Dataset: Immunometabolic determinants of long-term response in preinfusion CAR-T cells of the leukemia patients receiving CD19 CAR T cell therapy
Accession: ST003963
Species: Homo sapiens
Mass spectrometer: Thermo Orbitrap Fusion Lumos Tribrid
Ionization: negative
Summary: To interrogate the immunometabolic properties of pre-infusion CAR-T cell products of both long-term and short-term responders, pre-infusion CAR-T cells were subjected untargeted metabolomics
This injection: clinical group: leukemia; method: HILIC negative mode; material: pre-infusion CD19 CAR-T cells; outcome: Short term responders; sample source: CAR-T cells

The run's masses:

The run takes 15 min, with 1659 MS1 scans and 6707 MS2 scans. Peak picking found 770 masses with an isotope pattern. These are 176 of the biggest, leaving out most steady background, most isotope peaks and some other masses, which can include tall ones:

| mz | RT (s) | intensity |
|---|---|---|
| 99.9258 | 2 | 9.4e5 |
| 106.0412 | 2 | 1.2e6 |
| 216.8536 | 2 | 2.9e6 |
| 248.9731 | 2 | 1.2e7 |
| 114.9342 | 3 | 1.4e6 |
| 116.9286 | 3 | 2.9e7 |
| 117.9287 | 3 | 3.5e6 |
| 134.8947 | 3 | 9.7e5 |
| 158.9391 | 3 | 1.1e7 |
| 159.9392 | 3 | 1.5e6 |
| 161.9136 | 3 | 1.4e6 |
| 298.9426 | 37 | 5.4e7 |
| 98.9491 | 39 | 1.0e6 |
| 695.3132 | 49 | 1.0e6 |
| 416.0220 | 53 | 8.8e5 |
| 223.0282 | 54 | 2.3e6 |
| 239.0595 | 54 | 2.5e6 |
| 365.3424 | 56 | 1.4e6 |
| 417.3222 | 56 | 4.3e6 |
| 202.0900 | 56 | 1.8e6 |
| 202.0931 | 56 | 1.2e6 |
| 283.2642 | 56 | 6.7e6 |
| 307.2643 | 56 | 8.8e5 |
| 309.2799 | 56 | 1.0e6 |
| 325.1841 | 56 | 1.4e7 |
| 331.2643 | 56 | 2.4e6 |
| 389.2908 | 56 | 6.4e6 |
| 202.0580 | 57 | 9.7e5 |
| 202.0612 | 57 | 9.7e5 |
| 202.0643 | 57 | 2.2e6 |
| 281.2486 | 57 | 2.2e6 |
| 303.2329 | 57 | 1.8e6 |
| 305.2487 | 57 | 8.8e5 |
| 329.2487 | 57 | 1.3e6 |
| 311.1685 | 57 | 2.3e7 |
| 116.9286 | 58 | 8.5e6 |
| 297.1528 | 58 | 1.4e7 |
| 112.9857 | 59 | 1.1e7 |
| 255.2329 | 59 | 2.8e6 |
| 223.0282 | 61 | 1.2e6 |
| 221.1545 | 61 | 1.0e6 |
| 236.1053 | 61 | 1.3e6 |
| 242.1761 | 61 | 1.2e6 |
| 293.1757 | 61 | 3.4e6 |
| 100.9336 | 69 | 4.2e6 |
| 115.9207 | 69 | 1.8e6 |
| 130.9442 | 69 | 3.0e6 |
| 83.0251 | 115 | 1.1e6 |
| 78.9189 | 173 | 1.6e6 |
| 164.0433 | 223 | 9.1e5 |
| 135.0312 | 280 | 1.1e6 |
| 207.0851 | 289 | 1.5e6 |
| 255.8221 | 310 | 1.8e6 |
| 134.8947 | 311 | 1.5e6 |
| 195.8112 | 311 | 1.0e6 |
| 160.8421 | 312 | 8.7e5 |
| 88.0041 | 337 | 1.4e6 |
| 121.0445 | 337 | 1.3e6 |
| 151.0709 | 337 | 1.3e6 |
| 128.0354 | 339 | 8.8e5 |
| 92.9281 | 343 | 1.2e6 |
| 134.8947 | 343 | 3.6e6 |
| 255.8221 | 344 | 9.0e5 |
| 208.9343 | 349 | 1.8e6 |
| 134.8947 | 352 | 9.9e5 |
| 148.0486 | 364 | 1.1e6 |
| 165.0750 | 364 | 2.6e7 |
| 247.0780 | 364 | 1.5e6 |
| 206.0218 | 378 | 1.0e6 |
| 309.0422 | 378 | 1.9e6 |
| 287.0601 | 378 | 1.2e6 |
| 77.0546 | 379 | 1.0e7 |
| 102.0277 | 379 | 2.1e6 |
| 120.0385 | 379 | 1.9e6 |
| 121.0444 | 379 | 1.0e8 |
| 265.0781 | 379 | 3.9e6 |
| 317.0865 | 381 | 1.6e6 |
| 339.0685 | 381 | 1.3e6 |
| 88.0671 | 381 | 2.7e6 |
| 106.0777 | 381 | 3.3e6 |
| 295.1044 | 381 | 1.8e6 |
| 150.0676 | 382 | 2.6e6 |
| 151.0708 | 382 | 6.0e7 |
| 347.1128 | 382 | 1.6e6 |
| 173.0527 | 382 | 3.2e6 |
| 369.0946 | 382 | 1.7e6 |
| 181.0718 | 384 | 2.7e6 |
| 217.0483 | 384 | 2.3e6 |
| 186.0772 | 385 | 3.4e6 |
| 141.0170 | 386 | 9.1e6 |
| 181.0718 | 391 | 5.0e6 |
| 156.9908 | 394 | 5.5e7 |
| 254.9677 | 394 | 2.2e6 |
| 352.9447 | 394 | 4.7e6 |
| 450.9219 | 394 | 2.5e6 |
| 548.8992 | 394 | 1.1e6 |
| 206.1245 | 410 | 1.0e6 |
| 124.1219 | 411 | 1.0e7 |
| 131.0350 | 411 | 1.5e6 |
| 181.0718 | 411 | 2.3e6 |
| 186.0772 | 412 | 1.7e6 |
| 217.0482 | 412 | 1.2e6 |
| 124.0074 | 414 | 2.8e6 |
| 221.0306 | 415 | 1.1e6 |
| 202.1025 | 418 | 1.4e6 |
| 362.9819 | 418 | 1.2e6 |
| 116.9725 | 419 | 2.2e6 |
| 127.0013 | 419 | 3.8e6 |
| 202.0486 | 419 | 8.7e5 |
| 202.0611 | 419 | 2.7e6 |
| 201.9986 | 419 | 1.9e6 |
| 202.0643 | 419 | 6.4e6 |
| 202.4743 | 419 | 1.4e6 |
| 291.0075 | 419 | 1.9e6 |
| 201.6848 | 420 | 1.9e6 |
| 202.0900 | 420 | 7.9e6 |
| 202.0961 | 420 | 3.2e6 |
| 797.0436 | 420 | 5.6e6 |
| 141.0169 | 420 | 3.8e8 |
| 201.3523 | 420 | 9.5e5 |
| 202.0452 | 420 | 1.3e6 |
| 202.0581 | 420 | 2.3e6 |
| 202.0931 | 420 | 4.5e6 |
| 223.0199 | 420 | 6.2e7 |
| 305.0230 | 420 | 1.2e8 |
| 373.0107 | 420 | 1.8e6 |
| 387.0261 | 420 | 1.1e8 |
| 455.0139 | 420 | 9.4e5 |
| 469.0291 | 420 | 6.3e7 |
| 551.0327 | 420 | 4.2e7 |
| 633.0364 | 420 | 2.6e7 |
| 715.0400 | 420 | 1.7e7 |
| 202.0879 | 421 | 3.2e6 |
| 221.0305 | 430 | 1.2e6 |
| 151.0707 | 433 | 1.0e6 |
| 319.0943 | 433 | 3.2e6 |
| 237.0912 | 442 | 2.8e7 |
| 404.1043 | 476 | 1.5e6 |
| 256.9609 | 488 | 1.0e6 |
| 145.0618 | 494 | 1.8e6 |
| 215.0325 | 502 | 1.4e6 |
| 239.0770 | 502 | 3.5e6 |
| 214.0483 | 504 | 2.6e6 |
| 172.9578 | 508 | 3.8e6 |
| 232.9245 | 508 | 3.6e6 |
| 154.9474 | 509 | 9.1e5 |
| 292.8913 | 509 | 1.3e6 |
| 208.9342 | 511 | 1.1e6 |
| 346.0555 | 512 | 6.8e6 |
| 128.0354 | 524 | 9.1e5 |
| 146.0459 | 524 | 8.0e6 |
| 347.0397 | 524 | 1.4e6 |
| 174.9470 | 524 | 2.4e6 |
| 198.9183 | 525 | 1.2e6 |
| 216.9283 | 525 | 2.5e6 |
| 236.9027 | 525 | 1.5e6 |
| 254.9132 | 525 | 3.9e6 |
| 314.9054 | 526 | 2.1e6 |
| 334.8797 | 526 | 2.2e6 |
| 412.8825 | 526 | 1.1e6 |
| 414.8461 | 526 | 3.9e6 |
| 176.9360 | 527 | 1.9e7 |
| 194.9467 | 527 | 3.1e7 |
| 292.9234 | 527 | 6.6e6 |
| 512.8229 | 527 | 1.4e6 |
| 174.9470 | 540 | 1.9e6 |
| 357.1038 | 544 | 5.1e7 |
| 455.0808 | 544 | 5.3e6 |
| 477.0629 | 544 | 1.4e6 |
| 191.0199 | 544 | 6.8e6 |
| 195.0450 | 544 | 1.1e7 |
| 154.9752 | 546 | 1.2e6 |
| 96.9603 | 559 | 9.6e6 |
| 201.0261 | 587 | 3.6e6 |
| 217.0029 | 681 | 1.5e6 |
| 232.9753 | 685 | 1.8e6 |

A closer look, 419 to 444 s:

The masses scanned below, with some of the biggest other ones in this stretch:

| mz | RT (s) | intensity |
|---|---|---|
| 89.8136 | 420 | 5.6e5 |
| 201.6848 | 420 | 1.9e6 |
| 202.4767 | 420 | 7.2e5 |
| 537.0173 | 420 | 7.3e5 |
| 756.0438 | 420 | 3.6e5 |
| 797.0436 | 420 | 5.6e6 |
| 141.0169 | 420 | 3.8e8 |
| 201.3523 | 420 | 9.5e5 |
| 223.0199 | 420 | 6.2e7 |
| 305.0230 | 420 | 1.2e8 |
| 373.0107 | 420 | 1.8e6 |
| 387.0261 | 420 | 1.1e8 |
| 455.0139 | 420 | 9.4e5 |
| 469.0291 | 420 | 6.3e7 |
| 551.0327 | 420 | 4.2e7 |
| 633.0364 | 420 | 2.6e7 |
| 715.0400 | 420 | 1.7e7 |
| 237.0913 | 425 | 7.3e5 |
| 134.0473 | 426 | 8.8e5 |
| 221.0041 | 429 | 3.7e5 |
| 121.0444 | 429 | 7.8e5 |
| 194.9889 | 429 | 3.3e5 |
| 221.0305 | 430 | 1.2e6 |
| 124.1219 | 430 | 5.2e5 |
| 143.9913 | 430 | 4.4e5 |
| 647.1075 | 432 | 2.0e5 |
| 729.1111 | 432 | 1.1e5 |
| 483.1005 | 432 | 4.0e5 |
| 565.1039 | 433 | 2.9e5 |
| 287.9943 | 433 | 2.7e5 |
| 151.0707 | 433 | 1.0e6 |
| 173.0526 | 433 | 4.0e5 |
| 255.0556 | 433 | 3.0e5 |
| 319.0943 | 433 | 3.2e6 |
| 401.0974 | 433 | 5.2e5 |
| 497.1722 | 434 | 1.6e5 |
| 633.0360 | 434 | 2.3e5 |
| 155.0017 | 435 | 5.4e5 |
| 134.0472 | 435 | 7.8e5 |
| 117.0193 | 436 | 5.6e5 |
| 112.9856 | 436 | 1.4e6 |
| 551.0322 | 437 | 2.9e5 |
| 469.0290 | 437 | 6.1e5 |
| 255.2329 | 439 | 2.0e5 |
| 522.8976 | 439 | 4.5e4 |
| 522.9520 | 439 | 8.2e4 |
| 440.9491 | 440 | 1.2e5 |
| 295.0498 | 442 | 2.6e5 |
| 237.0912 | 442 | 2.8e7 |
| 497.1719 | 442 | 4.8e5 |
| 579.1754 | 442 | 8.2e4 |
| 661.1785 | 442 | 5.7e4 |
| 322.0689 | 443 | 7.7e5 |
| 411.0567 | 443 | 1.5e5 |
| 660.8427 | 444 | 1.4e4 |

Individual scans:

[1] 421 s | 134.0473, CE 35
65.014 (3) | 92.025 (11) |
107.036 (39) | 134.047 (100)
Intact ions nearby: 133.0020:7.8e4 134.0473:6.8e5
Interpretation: [M-H]- of C5H5N5: Adenine, Nc1nc[nH]c2ncnc1-2. Confidence 0.95.
Fragment ions:
m/z 134.047 C5H4N5- (precursor)
m/z 107.036 C4H3N4- (loss of HCN)
m/z 92.025 C4H2N3- (loss of CH2N2)
m/z 65.014 C3HN2- (loss of C2H3N3)
Candidates for C5H5N5 [M-H]-, with the chance of each:
Adenine, Nc1nc[nH]c2ncnc1-2 (0.95)
not listed (0.05)

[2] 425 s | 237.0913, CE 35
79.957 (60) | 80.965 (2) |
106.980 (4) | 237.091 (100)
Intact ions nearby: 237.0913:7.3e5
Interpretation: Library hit: 4-(2-Hydroxyethyl)-1-piperazineethanesulfonic acid; C8H18N2O4S; [M-H]-; O=S(=O)(O)CCN1CCN(CCO)CC1.
Fragment ions:
m/z 237.091 C8H17N2O4S- (precursor)
m/z 106.980 C2H3O3S-
m/z 80.965 HO3S-

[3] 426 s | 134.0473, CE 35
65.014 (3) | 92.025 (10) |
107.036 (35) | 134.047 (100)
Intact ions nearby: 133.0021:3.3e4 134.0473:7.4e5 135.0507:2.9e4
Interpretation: [M-H]- of C5H5N5: Adenine, Nc1nc[nH]c2ncnc1-2. Confidence 0.95.
Fragment ions:
m/z 134.047 C5H4N5- (precursor)
m/z 107.036 C4H3N4- (loss of HCN)
m/z 92.025 C4H2N3- (loss of CH2N2)
m/z 65.014 C3HN2- (loss of C2H3N3)
Candidates for C5H5N5 [M-H]-, with the chance of each:
Adenine, Nc1nc[nH]c2ncnc1-2 (0.95)
not listed (0.05)

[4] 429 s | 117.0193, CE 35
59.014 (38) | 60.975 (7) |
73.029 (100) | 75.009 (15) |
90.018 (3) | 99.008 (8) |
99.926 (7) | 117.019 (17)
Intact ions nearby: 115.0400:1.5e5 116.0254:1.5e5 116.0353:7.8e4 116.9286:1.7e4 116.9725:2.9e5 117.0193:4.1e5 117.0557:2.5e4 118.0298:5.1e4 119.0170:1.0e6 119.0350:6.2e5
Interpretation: [M-H]- of C4H6O4; best candidate, uncertain: Succinic acid, O=C(O)CCC(=O)O. Confidence 0.63.
Fragment ions:
m/z 117.019 C4H5O4- (precursor)
m/z 99.008 C4H3O3- (loss of H2O)
m/z 75.009 C2H3O3- (loss of C2H2O)
m/z 73.029 C3H5O2- (loss of CO2)
m/z 59.014 C2H3O2- (loss of C2H2O2)
Candidates for C4H6O4 [M-H]-, with the chance of each:
Succinic acid, O=C(O)CCC(=O)O (0.63)
not listed (0.37)

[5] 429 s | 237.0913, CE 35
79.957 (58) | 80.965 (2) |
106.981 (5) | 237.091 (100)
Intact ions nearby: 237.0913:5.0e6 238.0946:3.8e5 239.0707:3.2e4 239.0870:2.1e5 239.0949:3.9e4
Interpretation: Putatively 4-(2-Hydroxyethyl)-1-piperazineethanesulfonic acid (C8H18N2O4S, [M-H]-): C1CN(CCS(=O)(=O)O)CCN1CCO.
Fragment ions:
m/z 237.091 C8H17N2O4S- (precursor)
m/z 106.981 C2H3O3S-
m/z 80.965 HO3S-

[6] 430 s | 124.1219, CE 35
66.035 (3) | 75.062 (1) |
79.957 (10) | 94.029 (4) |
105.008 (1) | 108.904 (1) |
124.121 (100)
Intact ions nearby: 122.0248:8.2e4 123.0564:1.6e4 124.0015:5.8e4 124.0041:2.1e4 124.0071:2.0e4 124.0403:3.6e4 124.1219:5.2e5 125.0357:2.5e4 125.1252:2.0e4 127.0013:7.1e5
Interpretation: Reads as inorganic or metal-containing ion. This scan alone may not settle the call. Confidence 0.78.

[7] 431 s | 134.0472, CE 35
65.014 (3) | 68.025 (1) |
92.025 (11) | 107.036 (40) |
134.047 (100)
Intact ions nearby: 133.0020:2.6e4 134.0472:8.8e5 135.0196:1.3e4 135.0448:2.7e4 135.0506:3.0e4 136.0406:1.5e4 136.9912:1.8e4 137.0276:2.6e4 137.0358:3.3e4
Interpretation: [M-H]-, C5H5N5, Nc1ncnc2[nH]cnc12, Adenine [level 2].
Fragment ions:
m/z 134.047 C5H4N5- (precursor)
m/z 107.036 C4H3N4- (loss of HCN)
m/z 92.025 C4H2N3- (loss of CH2N2)
m/z 65.014 C3HN2- (loss of C2H3N3)

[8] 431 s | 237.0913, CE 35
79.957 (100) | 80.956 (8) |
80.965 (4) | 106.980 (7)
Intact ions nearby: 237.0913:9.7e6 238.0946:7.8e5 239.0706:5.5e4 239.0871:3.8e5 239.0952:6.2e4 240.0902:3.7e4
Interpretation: [M-H]- of C8H18N2O4S, probably 4-(2-Hydroxyethyl)-1-piperazineethanesulfonic acid, O=S(=O)(O)CCN1CCN(CCO)CC1. Confidence 0.84. Likely class: Diazinanes.
Fragment ions:
m/z 106.980 C2H3O3S-
Candidates for C8H18N2O4S [M-H]-, with the chance of each:
4-(2-Hydroxyethyl)-1-piperazineethanesulfonic acid, O=S(=O)(O)CCN1CCN(CCO)CC1 (0.84)
not listed (0.16)

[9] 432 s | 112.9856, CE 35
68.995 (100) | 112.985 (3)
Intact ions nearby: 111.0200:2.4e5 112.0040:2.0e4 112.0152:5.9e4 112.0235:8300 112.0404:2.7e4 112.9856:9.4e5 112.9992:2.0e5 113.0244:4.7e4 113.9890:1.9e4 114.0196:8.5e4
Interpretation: [M-H]- of C2HF3O2, probably Trifluoroacetic acid, O=C(O)C(F)(F)F. This scan alone may not settle the call. Confidence 0.77.
Fragment ions:
m/z 112.985 C2F3O2- (precursor)
m/z 68.995 CF3- (loss of CO2)
Candidates for C2HF3O2 [M-H]-, with the chance of each:
Trifluoroacetic acid, O=C(O)C(F)(F)F (0.77)
not listed (0.23)

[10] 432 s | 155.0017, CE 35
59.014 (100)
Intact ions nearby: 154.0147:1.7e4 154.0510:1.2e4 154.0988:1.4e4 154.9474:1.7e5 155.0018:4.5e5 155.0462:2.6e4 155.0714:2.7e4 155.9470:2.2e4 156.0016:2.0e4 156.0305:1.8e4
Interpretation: Ion formula probably C3H7O5S-. The call may need more than this one scan. Confidence 0.84.
Fragment ions:
m/z 59.014 C2H3O2- (loss of CH4O3S)
Candidates for C3H8O5S [M-H]-, with the chance of each:
LLQ, O=S(=O)(O)CC(O)CO (0.45)
2,2-dihydroxypropane-1-sulfonic acid, CC(O)(O)CS(=O)(=O)O (0.03)
not listed (0.52)

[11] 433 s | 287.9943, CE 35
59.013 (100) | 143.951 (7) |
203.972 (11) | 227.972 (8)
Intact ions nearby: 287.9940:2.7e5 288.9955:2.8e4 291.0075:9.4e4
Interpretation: Ranked ion formulas (unconfirmed): C8H8N3O5P2-, score 0.83. If right, neutral C8H9N3O5P2, [M-H]-. Assuming C8H8N3O5P2-: assigned product ions: 227.972 C6H4N3O3P2-, 203.972 C4H4N3O3P2-, 59.013 C2H3O2-. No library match.

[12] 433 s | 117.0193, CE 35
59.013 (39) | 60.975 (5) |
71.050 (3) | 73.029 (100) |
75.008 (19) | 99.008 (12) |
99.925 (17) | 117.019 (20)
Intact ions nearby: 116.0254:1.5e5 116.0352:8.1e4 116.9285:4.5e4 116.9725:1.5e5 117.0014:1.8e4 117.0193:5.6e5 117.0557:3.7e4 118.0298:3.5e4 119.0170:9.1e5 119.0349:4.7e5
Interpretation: [M-H]- of C4H6O4; best candidate, uncertain: Succinic acid, O=C(O)CCC(=O)O. Confidence 0.63.
Fragment ions:
m/z 117.019 C4H5O4- (precursor)
m/z 99.008 C4H3O3- (loss of H2O)
m/z 75.008 C2H3O3- (loss of C2H2O)
m/z 73.029 C3H5O2- (loss of CO2)
m/z 59.013 C2H3O2- (loss of C2H2O2)
Candidates for C4H6O4 [M-H]-, with the chance of each:
Succinic acid, O=C(O)CCC(=O)O (0.63)
not listed (0.37)

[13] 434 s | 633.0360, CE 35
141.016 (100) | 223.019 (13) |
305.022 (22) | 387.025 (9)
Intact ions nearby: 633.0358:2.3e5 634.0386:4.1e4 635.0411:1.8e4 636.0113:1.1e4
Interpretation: Reads as salt cluster ion (C16H24O16Na7-). Confidence 0.73.

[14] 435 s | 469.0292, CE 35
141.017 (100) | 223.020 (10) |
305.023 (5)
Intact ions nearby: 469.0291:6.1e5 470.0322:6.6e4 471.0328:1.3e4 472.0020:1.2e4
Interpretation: Reads as salt cluster ion (C12H18O12Na5-). Confidence 0.52.

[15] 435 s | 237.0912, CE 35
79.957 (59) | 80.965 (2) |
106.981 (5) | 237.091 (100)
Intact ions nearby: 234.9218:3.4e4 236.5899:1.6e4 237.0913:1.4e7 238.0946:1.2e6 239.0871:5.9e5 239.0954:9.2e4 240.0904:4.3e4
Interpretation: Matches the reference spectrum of 4-(2-Hydroxyethyl)-1-piperazineethanesulfonic acid. Formula C8H18N2O4S, ion [M-H]-, structure O=S(=O)(O)CCN1CCN(CCO)CC1.
Fragment ions:
m/z 237.091 C8H17N2O4S- (precursor)
m/z 106.981 C2H3O3S-
m/z 80.965 HO3S-

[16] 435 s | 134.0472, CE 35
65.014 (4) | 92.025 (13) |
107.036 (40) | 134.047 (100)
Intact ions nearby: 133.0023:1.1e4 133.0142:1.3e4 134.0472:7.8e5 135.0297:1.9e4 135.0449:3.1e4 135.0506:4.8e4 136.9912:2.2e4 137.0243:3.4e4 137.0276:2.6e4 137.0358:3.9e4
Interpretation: [M-H]- of C5H5N5: Adenine, Nc1nc[nH]c2ncnc1-2. Confidence 0.95.
Fragment ions:
m/z 134.047 C5H4N5- (precursor)
m/z 107.036 C4H3N4- (loss of HCN)
m/z 92.025 C4H2N3- (loss of CH2N2)
m/z 65.014 C3HN2- (loss of C2H3N3)
Candidates for C5H5N5 [M-H]-, with the chance of each:
Adenine, Nc1nc[nH]c2ncnc1-2 (0.95)
not listed (0.05)

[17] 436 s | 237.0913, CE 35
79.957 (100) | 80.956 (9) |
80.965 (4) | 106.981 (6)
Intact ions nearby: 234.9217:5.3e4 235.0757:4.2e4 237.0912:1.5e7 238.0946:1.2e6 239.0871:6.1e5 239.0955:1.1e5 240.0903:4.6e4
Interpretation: [M-H]- of C8H18N2O4S, probably 4-(2-Hydroxyethyl)-1-piperazineethanesulfonic acid, O=S(=O)(O)CCN1CCN(CCO)CC1. Confidence 0.84. Likely class: Diazinanes.
Fragment ions:
m/z 106.981 C2H3O3S-
Candidates for C8H18N2O4S [M-H]-, with the chance of each:
4-(2-Hydroxyethyl)-1-piperazineethanesulfonic acid, O=S(=O)(O)CCN1CCN(CCO)CC1 (0.84)
not listed (0.16)

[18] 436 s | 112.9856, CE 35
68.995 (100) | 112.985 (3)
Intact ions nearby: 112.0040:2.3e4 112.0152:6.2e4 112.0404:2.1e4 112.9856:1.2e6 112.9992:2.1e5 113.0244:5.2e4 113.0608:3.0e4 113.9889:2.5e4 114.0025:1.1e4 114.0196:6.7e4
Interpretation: [M-H]- of C2HF3O2, probably Trifluoroacetic acid, O=C(O)C(F)(F)F. This scan alone may not settle the call. Confidence 0.77.
Fragment ions:
m/z 112.985 C2F3O2- (precursor)
m/z 68.995 CF3- (loss of CO2)
Candidates for C2HF3O2 [M-H]-, with the chance of each:
Trifluoroacetic acid, O=C(O)C(F)(F)F (0.77)
not listed (0.23)

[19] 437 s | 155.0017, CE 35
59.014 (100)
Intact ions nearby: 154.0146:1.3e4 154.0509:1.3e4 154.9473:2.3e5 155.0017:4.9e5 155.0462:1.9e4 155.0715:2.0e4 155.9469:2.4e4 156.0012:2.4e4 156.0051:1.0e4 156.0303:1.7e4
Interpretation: Ion formula probably C3H7O5S-. The call may need more than this one scan. Confidence 0.84.
Fragment ions:
m/z 59.014 C2H3O2- (loss of CH4O3S)
Candidates for C3H8O5S [M-H]-, with the chance of each:
LLQ, O=S(=O)(O)CC(O)CO (0.45)
2,2-dihydroxypropane-1-sulfonic acid, CC(O)(O)CS(=O)(=O)O (0.03)
not listed (0.52)

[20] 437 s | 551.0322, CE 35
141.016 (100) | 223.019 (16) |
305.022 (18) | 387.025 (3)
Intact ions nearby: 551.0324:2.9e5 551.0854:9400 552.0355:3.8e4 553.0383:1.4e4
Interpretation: Reads as salt cluster ion (C14H21O14Na6-). Confidence 0.94.

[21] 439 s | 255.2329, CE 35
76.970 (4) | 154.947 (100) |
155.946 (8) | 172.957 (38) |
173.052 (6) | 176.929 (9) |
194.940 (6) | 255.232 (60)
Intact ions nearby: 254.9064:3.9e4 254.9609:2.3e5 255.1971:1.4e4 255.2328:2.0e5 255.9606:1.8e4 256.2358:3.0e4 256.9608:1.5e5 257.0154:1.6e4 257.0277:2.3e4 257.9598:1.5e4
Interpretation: The ion is C16H31O2-. Some main peaks are unassigned, so the spectrum may be mixed. The spectrum may be mixed.

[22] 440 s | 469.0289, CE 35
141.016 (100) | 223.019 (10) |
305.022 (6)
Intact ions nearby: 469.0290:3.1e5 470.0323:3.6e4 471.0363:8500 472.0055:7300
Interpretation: Reads as salt cluster ion (C12H18O12Na5-). Confidence 0.52.

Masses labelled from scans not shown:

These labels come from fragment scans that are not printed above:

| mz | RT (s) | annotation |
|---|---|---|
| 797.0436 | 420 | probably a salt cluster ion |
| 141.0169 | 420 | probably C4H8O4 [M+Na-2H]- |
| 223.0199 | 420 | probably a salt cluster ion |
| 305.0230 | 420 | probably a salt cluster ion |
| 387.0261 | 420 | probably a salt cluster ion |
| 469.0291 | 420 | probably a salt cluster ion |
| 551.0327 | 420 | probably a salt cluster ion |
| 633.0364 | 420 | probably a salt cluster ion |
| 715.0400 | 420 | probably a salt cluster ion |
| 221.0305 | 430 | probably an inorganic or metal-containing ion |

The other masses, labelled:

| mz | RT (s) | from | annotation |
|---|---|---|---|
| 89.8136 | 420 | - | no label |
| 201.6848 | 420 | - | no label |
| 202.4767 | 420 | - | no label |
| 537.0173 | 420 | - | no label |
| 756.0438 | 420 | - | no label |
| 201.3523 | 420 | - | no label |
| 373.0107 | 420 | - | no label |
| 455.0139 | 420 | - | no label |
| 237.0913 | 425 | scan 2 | putatively 4-(2-Hydroxyethyl)-1-piperazineethanesulfonic acid, C8H18N2O4S [M-H]-, usually a lab contaminant |
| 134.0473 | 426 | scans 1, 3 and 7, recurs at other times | Adenine, C5H5N5 [M-H]- (perhaps background, or a peak's tail) |
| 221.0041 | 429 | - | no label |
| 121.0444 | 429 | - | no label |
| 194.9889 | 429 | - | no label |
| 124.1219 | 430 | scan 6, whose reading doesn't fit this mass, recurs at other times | no label (perhaps background, or a peak's tail) |
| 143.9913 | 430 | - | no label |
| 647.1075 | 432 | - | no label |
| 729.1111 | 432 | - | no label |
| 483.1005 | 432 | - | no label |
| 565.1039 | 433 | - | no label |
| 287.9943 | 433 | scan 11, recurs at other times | no label (perhaps background, or a peak's tail) |
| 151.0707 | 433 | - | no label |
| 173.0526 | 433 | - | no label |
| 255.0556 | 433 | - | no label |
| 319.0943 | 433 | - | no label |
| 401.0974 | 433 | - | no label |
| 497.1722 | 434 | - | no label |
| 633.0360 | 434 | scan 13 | probably a salt cluster ion |
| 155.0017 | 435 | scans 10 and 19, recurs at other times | tentatively C3H7O5S- (perhaps background, or a peak's tail) |
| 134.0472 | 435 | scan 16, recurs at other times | Adenine, C5H5N5 [M-H]- (perhaps background, or a peak's tail) |
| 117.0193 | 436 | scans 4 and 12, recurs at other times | tentatively Succinic acid, C4H6O4 [M-H]- (perhaps background, or a peak's tail) |
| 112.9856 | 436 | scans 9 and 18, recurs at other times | likely Trifluoroacetic acid, C2HF3O2 [M-H]-, usually a lab contaminant (perhaps background, or a peak's tail) |
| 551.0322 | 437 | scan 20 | probably a salt cluster ion |
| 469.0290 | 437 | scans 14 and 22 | probably a salt cluster ion |
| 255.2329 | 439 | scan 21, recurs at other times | probably C16H31O2- (the spectrum may be mixed) (perhaps background, or a peak's tail) |
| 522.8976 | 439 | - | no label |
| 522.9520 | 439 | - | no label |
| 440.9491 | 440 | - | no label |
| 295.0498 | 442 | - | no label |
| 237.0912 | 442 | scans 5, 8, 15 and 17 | putatively 4-(2-Hydroxyethyl)-1-piperazineethanesulfonic acid, C8H18N2O4S [M-H]-, usually a lab contaminant |
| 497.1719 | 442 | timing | probably [2M+Na-2H]- of the molecule that gives 237.0912 (C8H18N2O4S), usually a lab contaminant |
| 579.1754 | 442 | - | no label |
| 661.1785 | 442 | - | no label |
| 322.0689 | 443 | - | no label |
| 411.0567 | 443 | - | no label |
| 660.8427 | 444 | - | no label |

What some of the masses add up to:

- At 442 s, 2 masses probably come from one molecule, putatively 4-(2-Hydroxyethyl)-1-piperazineethanesulfonic acid (C8H18N2O4S), usually a lab contaminant: 237.0912 [M-H]- and 497.1719 [2M+Na-2H]-.